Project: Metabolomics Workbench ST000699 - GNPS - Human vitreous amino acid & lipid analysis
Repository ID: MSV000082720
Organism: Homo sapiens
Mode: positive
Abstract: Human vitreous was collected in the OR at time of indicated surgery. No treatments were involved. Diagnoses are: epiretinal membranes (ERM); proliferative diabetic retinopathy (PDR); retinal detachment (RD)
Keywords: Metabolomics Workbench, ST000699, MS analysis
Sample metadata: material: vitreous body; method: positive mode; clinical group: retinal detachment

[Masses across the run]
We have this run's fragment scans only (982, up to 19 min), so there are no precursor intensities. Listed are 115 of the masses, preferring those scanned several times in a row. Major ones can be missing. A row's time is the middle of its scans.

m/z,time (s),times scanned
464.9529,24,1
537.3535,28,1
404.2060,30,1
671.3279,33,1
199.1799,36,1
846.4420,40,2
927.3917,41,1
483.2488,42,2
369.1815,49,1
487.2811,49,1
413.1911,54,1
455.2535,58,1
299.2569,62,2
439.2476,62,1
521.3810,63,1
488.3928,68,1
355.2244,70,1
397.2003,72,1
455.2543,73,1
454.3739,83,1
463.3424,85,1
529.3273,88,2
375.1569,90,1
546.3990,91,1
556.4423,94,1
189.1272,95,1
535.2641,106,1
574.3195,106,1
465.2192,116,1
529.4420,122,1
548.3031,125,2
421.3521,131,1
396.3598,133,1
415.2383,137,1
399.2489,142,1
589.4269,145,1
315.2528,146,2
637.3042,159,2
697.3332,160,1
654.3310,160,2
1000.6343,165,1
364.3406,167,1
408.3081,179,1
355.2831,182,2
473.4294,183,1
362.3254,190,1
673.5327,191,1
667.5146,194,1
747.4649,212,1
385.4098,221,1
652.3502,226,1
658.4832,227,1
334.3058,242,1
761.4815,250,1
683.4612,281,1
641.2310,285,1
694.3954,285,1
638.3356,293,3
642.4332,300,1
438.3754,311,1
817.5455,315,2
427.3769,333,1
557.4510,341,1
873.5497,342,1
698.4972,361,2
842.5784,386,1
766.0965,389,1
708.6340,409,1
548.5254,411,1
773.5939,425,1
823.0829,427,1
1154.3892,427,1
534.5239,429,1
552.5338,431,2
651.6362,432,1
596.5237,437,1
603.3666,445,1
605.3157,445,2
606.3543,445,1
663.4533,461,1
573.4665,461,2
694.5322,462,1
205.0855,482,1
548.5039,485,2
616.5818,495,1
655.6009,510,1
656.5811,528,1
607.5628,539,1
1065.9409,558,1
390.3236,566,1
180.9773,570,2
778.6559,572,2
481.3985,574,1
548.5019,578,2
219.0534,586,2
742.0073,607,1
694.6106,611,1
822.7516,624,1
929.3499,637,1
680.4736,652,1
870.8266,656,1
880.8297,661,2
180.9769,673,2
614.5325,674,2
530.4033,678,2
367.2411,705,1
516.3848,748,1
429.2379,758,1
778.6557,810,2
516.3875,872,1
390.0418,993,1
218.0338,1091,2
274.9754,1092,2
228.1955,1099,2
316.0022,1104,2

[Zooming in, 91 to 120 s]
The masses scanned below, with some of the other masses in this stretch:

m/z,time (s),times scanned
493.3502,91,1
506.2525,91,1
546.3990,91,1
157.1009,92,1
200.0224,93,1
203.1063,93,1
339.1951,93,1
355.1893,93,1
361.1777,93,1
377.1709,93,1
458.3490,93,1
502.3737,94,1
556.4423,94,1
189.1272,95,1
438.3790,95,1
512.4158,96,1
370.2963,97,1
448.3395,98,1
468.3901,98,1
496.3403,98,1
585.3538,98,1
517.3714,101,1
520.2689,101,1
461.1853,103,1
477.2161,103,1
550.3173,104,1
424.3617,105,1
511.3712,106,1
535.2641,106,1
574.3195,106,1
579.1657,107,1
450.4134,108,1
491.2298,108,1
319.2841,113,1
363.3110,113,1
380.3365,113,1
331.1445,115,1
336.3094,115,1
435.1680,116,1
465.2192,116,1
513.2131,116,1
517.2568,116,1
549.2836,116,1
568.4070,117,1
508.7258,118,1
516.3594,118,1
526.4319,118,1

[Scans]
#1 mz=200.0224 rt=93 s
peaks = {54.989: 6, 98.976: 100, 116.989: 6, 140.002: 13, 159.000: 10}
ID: Probably not a sample metabolite as such: calcium adduct ion, CaC6H10NO4+. Confidence 0.80.

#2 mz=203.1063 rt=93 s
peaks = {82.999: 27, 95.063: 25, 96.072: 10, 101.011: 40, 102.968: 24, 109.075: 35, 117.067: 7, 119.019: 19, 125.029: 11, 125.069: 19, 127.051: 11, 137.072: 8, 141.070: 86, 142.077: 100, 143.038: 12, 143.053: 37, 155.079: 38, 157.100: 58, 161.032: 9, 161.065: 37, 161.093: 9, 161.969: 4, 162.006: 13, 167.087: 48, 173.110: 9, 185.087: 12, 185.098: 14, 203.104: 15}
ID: Ion formula probably C13H15O2+. The call may need more than this one scan.

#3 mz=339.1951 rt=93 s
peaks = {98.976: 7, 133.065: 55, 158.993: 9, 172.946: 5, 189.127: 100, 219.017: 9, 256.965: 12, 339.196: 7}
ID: Ranked ion formulas (unconfirmed): C22H27O3+ 0.90. Assuming C22H27O3+: fragments: 189.127 C13H17O+, 133.065 C9H9O+. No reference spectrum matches.

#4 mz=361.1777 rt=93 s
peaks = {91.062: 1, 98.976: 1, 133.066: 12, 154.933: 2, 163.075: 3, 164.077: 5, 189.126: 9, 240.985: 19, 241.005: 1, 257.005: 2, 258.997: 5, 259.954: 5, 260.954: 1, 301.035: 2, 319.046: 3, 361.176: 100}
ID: The ion is C22H26NaO3+. This ion alone may not settle the call.

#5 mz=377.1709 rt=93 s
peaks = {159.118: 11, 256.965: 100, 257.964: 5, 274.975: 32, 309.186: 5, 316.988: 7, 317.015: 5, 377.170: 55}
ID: Ion formula probably C22H26NaO4+. This ion alone may not settle the call. Some main peaks are unassigned, so the spectrum may be mixed.

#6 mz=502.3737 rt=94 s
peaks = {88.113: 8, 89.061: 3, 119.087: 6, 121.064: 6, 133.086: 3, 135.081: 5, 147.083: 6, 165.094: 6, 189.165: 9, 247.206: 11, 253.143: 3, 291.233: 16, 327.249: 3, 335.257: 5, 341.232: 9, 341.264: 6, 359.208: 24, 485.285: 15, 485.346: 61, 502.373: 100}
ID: Ion C27H52NO7+, likely [M+NH4]+ of C27H48O7; structure open. Confidence 0.86. Likely class: Benzene and substituted derivatives.
Assigned peaks: 502.373 precursor; 485.346 C27H49O7+ (loss of NH3); 359.208 C18H31O7+; 341.232 C19H33O5+; 253.143 C14H21O4+; 247.206 C17H27O+; 189.165 C14H21+; 135.081 C9H11O+; 121.064 C8H9O+
Structure candidates for C27H48O7 [M+NH4]+, most likely first: CCCCCCC(C)(C)c1ccc(OCCOCCOCCOCCOCCOCCO)cc1, p=13%; CCCCCCCCCc1ccc(OCCOCCOCCOCCOCCOCCO)cc1, p=12%; something else, p=75%

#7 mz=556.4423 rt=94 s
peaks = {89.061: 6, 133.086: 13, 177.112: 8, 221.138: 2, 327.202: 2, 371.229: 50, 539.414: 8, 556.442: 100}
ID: Likely Octaethylene glycol monododecyl ether, CCCCCCCCCCCCOCCOCCOCCOCCOCCOCCOCCOCCO or a close isomer (C28H58O9, [M+NH4]+). Confidence 0.71. Likely class: Organooxygen compounds.
Assigned peaks: 556.442 precursor; 539.414 C28H59O9+ (loss of NH3); 371.229 C16H35O9+; 327.202 C14H31O8+; 221.138 C10H21O5+; 177.112 C8H17O4+; 133.086 C6H13O3+

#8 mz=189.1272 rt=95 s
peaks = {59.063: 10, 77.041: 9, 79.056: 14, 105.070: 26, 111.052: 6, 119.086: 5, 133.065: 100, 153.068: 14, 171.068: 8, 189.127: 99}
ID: Ion formula probably C13H17O+. The call may need more than this one scan. Confidence 0.84.
Assigned peaks: 189.127 precursor; 133.065 C9H9O+ (loss of C4H8); 119.086 C9H11+ (loss of C4H6O); 105.070 C8H9+ (loss of C5H8O)

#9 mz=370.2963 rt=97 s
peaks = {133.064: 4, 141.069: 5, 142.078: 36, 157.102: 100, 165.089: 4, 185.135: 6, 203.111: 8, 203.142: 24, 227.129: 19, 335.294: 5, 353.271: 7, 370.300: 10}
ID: Ion formula probably C21H40NO4+. Confidence 0.59.
Assigned peaks: 353.271 C21H37O4+ (loss of NH3); 227.129 C12H19O4+; 203.142 C14H19O+; 157.102 C12H13+; 142.078 C11H10+•; 141.069 C11H9+; 133.064 C9H9O+
Structure candidates for C21H36O4 [M+NH4]+, most likely first: 2-[2-[2-(4-nonylphenoxy)ethoxy]ethoxy]ethanol, CCCCCCCCCc1ccc(OCCOCCOCCO)cc1, p=21%; CCCCCCC(C)(C)c1ccc(OCCOCCOCCO)cc1, p=4%; something else, p=75%

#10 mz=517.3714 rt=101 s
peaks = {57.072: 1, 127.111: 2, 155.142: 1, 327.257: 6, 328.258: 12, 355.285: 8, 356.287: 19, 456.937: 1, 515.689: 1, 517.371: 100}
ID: The ion is C26H54NaO8+. This ion alone may not settle the call.

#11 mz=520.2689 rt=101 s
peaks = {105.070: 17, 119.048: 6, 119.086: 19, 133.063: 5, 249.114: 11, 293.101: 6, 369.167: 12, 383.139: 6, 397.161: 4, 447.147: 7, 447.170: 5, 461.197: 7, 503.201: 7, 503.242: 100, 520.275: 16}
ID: Ion formula probably C31H38NO6+. Confidence 0.58.
Assigned peaks: 520.275 precursor; 503.242 C31H35O6+ (loss of NH3); 461.197 C28H29O6+ (loss of C3H9N); 293.101 C15H17O6+; 249.114 C17H15NO+•; 119.086 C9H11+; 105.070 C8H9+

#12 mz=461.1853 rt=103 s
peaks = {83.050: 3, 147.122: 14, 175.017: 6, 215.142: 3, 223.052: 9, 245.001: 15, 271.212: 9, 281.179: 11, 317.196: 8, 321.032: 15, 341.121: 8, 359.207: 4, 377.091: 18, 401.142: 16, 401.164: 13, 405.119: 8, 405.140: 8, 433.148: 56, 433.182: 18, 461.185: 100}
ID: Precursor loses C2H4O2 to 401.164. Fragments with one fitting formula: 83.050 C5H7O+. No confident formula. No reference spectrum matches.

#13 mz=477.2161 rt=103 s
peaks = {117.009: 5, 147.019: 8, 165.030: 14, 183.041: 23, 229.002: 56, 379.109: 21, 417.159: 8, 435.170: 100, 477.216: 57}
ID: Ion formula probably C22H39O7P2+. Confidence 0.74. Likely class: Benzene and substituted derivatives.
Assigned peaks: 477.216 precursor; 435.170 C19H33O7P2+ (loss of C3H6); 417.159 C19H31O6P2+ (loss of C3H8O); 379.109 C15H25O7P2+ (loss of C7H14); 229.002 C5H11O6P2+

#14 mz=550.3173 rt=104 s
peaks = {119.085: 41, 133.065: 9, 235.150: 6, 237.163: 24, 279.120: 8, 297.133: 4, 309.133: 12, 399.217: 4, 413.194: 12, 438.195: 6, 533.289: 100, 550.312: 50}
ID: Fragments with one fitting formula: 119.085 C9H11+. Ranked ion formulas (unconfirmed): C28H49NNaO6S+ 0.10. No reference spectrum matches.

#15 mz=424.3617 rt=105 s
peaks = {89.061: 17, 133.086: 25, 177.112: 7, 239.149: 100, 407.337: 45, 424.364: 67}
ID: Likely Laureth-5, CCCCCCCCCCCCOCCOCCOCCOCCOCCO or a close isomer (C22H46O6, [M+NH4]+). Confidence 0.78. Likely class: Organooxygen compounds.
Assigned peaks: 424.364 precursor; 407.337 C22H47O6+ (loss of NH3); 239.149 C10H23O6+

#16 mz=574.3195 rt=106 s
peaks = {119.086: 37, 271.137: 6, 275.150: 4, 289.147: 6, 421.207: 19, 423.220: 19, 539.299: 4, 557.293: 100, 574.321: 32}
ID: Precursor loses NH3 to 557.293. Ranked ion formulas (unconfirmed): C32H48NO6S+ 0.52. Assuming C32H48NO6S+: peaks explained: 557.293 C32H45O6S+, 421.207 C23H33O5S+, 289.147 C14H25O4S+, 275.150 C13H23O6+, 271.137 C14H23O3S+, 119.086 C9H11+. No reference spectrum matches.

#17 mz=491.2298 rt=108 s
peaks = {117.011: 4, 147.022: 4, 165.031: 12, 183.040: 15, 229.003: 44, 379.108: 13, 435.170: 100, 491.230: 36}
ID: Ion formula probably C23H41O7P2+. Confidence 0.59.
Assigned peaks: 491.230 precursor; 435.170 C19H33O7P2+ (loss of C4H8); 379.108 C15H25O7P2+; 229.003 C5H11O6P2+; 165.031 C5H10O4P+

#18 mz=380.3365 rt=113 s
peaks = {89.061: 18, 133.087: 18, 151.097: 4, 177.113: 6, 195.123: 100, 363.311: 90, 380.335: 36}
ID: Likely 3,6,9,12-Tetraoxatetracosan-1-ol, CCCCCCCCCCCCOCCOCCOCCOCCO or a close isomer (C20H42O5, [M+NH4]+). Confidence 0.79.
Assigned peaks: 380.335 precursor; 363.311 C20H43O5+ (loss of NH3); 195.123 C8H19O5+; 151.097 C6H15O4+

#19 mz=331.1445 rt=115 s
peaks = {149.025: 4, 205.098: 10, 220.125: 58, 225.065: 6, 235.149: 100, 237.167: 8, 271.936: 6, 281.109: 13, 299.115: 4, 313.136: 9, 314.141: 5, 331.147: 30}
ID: Ranked ion formulas (unconfirmed): C18H20FN2O3+ 0.59; C21H19N2O2+ 0.40. If right, neutral C18H19FN2O3, [M+H]+. Assuming C18H20FN2O3+: peaks explained: 313.136 C18H18FN2O2+, 281.109 C17H14FN2O+, 235.149 C15H20FO+, 225.065 C13H9N2O2+. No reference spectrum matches.

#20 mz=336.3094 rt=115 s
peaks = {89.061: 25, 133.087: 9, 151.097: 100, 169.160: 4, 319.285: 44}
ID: Likely Triethylene Glycol Monododecyl Ether, CCCCCCCCCCCCOCCOCCOCCO or a close isomer (C18H38O4, [M+NH4]+). Confidence 0.80. Likely class: Organooxygen compounds.
Assigned peaks: 319.285 C18H39O4+ (loss of NH3); 169.160 C11H21O+; 151.097 C6H15O4+

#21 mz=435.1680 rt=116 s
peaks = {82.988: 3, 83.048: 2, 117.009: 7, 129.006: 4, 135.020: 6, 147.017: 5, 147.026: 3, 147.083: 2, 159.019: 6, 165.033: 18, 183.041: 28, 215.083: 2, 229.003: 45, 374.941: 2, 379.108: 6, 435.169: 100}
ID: Ion formula probably C19H33O7P2+. This scan alone may not settle the call. Confidence 0.72.
Assigned peaks: 435.169 precursor; 379.108 C15H25O7P2+ (loss of C4H8); 229.003 C5H11O6P2+; 215.083 C10H16O3P+; 135.020 C4H8O3P+; 83.048 C5H7O+; 82.988 H4O3P+
Structure candidates for C19H32O7P2 [M+H]+, most likely first: CC(C)(C)c1ccc(OP2OCC(CO)(COP(O)O)CO2)c(C(C)(C)C)c1 (in silico), p=12%; something else, p=88%

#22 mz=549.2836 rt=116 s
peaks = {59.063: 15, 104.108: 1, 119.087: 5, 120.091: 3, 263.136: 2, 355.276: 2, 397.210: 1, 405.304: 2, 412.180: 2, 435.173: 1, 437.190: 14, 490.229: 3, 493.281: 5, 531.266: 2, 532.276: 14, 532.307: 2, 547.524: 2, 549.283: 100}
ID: Fragments with one fitting formula: 119.087 C9H11+, 104.108 C5H14NO+. No confident formula. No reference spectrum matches.

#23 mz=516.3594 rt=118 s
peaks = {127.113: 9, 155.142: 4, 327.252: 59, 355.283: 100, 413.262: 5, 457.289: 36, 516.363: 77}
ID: Precursor loses C3H9N to 457.289. Fragments with one fitting formula: 127.113 C8H15O+. No confident formula. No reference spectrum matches.

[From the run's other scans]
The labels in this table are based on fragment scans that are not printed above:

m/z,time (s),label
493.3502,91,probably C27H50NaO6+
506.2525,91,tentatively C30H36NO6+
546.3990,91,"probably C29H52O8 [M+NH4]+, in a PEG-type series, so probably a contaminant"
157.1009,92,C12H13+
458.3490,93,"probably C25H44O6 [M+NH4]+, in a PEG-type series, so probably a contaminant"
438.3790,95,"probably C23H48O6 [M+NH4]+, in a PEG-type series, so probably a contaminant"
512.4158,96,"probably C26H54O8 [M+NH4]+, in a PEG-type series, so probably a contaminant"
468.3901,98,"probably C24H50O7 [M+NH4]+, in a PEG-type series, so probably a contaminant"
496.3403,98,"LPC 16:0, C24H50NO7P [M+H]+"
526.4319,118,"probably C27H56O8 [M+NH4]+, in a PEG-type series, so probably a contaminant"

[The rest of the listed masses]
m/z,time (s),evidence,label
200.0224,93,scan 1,probably a calcium adduct ion
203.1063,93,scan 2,tentatively C13H15O2+
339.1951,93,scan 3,unknown
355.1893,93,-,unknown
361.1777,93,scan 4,probably C22H26NaO3+
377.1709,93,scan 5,tentatively C22H26NaO4+ (the spectrum may be mixed)
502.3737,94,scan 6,"probably C27H48O7 [M+NH4]+, in a PEG-type series, so probably a contaminant"
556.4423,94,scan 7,"likely Octaethylene glycol monododecyl ether or an isomer, C28H58O9 [M+NH4]+, usually a lab contaminant"
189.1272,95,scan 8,tentatively C13H17O+
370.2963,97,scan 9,"tentatively C21H40NO4+, in a PEG-type series, so probably a contaminant"
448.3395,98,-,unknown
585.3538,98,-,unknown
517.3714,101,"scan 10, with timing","probably [M+Na]+ of the molecule that gives 512.4158 (C26H54O8), in a PEG-type series, so probably a contaminant"
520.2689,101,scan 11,tentatively C31H38NO6+
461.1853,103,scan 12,unknown
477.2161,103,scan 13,tentatively C22H39O7P2+
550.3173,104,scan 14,unknown
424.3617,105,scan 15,"likely Laureth-5 or an isomer, C22H46O6 [M+NH4]+, usually a lab contaminant"
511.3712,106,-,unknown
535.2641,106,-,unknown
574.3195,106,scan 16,unknown
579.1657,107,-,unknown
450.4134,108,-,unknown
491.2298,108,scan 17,tentatively C23H41O7P2+
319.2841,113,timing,"probably [M+H]+ of the molecule that gives 336.3094 (likely Triethylene Glycol Monododecyl Ether or an isomer), usually a lab contaminant"
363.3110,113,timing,"probably [M+H]+ of the molecule that gives 380.3365 (likely 3,6,9,12-Tetraoxatetracosan-1-ol or an isomer), usually a lab contaminant"
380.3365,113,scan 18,"likely 3,6,9,12-Tetraoxatetracosan-1-ol or an isomer, C20H42O5 [M+NH4]+, usually a lab contaminant"
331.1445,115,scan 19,unknown
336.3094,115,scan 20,"likely Triethylene Glycol Monododecyl Ether or an isomer, C18H38O4 [M+NH4]+, usually a lab contaminant"
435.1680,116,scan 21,tentatively C19H33O7P2+
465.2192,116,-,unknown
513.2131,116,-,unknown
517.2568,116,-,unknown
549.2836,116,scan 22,unknown
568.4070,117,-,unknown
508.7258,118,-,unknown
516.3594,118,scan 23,unknown

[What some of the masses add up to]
- At 96 s, 2 masses probably come from one molecule, C26H54O8, in a PEG-type series, so probably a contaminant: 512.4158 [M+NH4]+ and 517.3714 [M+Na]+.
- At 113 s, 2 masses probably come from one molecule, likely 3,6,9,12-Tetraoxatetracosan-1-ol or an isomer (C20H42O5), usually a lab contaminant: 380.3365 [M+NH4]+ and 363.3110 [M+H]+.
- At 115 s, 2 masses probably come from one molecule, likely Triethylene Glycol Monododecyl Ether or an isomer (C18H38O4), usually a lab contaminant: 336.3094 [M+NH4]+ and 319.2841 [M+H]+.